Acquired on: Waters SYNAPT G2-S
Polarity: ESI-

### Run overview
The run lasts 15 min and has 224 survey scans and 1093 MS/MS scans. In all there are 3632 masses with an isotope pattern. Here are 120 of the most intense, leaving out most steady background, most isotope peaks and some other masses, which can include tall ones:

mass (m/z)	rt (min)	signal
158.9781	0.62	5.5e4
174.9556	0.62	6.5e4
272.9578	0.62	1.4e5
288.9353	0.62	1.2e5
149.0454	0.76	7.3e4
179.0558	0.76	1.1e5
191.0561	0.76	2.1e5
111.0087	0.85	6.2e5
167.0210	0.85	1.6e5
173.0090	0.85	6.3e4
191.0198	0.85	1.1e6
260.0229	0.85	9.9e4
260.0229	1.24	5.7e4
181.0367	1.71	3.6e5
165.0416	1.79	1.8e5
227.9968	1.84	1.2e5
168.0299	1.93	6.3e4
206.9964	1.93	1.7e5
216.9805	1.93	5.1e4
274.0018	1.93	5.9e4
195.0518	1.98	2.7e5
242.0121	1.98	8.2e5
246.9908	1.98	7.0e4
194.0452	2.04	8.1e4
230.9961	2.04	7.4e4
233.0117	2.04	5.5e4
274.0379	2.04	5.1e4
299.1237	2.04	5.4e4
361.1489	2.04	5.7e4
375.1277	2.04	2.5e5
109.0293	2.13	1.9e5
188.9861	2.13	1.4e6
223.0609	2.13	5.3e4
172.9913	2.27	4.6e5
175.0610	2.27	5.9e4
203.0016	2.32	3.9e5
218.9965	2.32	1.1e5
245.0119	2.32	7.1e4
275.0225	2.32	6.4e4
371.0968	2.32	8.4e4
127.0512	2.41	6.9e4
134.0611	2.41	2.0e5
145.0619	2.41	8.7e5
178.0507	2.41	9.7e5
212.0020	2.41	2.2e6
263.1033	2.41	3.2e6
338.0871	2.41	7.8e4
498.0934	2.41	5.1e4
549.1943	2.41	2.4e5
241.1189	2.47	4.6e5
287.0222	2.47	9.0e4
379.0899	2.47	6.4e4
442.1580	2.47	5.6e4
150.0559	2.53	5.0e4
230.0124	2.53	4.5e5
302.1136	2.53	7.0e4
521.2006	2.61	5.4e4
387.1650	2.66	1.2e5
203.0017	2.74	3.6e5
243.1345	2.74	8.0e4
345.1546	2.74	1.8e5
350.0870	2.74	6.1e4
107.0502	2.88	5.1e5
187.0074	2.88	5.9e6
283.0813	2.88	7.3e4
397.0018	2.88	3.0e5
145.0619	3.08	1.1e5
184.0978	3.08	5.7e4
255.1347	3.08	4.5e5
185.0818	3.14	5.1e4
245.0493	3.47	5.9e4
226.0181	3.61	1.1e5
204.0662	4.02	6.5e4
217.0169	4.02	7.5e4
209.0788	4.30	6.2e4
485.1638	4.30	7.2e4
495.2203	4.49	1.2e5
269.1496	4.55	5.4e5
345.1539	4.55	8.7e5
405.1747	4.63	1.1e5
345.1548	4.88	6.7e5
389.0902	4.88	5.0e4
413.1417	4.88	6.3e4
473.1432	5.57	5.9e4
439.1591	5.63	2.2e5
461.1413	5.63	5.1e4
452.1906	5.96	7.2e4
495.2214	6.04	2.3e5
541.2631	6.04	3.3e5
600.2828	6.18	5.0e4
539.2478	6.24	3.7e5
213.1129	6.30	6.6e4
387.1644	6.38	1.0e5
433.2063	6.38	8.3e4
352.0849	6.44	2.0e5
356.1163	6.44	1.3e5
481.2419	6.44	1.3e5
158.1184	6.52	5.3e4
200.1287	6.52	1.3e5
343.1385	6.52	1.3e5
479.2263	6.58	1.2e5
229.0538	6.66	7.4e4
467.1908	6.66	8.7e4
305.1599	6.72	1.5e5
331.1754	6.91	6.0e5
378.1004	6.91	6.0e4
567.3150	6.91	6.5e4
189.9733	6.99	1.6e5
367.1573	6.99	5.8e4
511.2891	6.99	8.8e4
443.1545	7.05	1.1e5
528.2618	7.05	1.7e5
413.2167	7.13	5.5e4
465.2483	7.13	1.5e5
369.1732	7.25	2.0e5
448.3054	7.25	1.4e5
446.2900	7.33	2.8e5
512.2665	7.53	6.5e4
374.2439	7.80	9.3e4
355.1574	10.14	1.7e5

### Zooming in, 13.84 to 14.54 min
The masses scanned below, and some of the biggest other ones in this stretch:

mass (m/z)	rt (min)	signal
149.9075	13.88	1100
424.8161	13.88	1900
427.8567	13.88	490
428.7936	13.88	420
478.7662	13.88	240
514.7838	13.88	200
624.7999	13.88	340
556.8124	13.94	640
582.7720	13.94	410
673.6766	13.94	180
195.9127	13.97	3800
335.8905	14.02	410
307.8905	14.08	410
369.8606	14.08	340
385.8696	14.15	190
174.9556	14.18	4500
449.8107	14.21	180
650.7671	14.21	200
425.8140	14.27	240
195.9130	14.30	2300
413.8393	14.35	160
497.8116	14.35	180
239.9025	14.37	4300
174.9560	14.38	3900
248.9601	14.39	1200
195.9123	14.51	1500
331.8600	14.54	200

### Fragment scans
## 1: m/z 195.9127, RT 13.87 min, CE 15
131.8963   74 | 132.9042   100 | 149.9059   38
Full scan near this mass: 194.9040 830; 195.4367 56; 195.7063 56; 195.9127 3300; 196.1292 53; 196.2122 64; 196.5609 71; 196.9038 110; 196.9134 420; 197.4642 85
Likely iron adduct ion: FeC2H4O5S-.

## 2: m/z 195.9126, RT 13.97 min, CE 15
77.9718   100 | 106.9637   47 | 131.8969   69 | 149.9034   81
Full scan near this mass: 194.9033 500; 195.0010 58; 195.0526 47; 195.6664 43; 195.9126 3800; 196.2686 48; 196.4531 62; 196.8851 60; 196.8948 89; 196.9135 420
The ion is C5HCl3NO-. This scan alone may not settle the call. Much of the strong signal is not assigned to this ion.

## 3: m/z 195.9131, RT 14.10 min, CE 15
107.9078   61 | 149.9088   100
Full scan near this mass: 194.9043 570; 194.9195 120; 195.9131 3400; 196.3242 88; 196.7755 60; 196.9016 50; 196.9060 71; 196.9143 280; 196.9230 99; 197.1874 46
Likely inorganic or metal-containing ion. This scan alone may not settle the call.

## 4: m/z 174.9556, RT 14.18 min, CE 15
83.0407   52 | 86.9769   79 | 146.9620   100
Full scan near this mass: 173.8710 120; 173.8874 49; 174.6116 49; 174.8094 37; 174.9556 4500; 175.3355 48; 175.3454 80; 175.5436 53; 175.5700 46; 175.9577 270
Likely inorganic or metal-containing ion. This scan alone may not settle the call.

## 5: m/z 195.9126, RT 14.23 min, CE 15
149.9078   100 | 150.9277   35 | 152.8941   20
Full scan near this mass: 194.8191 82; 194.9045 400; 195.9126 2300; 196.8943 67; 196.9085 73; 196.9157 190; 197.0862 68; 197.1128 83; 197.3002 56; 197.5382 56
Ion formula probably C5HCl3NO-. This scan alone may not settle the call.

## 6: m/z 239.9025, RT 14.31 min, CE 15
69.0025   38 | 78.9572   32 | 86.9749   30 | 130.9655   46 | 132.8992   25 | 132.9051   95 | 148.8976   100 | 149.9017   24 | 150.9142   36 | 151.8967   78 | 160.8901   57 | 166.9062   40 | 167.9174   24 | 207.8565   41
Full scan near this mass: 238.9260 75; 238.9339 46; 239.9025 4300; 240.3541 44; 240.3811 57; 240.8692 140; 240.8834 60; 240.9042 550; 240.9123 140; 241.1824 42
Likely inorganic or metal-containing ion. This scan alone may not settle the call.

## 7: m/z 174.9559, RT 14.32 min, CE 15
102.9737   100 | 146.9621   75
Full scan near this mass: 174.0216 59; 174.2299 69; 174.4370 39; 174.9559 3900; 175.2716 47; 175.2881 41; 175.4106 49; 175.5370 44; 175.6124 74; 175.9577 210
Ion formula probably CH5O6P2-. Much of the strong signal is not assigned to this ion.

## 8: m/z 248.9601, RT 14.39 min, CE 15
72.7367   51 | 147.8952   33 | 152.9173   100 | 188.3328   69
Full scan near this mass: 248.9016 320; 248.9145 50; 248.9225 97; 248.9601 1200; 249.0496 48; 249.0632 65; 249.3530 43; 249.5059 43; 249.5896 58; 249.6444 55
Likely inorganic or metal-containing ion. This scan alone may not settle the call.

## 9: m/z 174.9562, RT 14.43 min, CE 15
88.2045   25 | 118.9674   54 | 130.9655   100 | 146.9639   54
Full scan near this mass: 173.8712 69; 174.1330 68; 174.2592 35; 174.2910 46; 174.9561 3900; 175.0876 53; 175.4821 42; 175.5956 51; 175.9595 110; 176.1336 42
Likely inorganic or metal-containing ion. This scan alone may not settle the call.

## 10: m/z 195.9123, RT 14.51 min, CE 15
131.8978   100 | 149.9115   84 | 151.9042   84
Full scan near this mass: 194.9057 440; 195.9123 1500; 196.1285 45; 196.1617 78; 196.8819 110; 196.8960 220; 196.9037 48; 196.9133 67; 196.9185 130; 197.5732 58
Ion formula probably C5HCl3NO-. This scan alone may not settle the call. Much of the strong signal is not assigned to this ion.

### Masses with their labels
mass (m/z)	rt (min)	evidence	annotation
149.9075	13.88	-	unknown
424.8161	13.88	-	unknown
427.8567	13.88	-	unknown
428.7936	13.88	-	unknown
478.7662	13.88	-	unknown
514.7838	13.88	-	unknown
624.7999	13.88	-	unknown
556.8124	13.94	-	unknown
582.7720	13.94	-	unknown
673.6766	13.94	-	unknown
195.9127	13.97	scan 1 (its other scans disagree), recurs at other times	probably an iron adduct ion (perhaps background, or a peak's tail)
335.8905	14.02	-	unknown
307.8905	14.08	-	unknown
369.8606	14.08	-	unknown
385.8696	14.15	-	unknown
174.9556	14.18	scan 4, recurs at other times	probably an inorganic or metal-containing ion (perhaps background, or a peak's tail)
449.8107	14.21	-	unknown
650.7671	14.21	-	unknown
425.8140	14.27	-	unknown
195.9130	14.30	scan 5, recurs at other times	tentatively C5HCl3NO- (perhaps background, or a peak's tail)
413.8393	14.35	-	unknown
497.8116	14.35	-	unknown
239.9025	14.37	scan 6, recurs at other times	probably an inorganic or metal-containing ion (perhaps background, or a peak's tail)
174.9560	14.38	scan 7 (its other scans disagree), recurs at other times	tentatively CH5O6P2- (the spectrum may be mixed) (perhaps background, or a peak's tail)
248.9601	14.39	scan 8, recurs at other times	probably an inorganic or metal-containing ion (perhaps background, or a peak's tail)
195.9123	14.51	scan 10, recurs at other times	tentatively C5HCl3NO- (the spectrum may be mixed) (perhaps background, or a peak's tail)
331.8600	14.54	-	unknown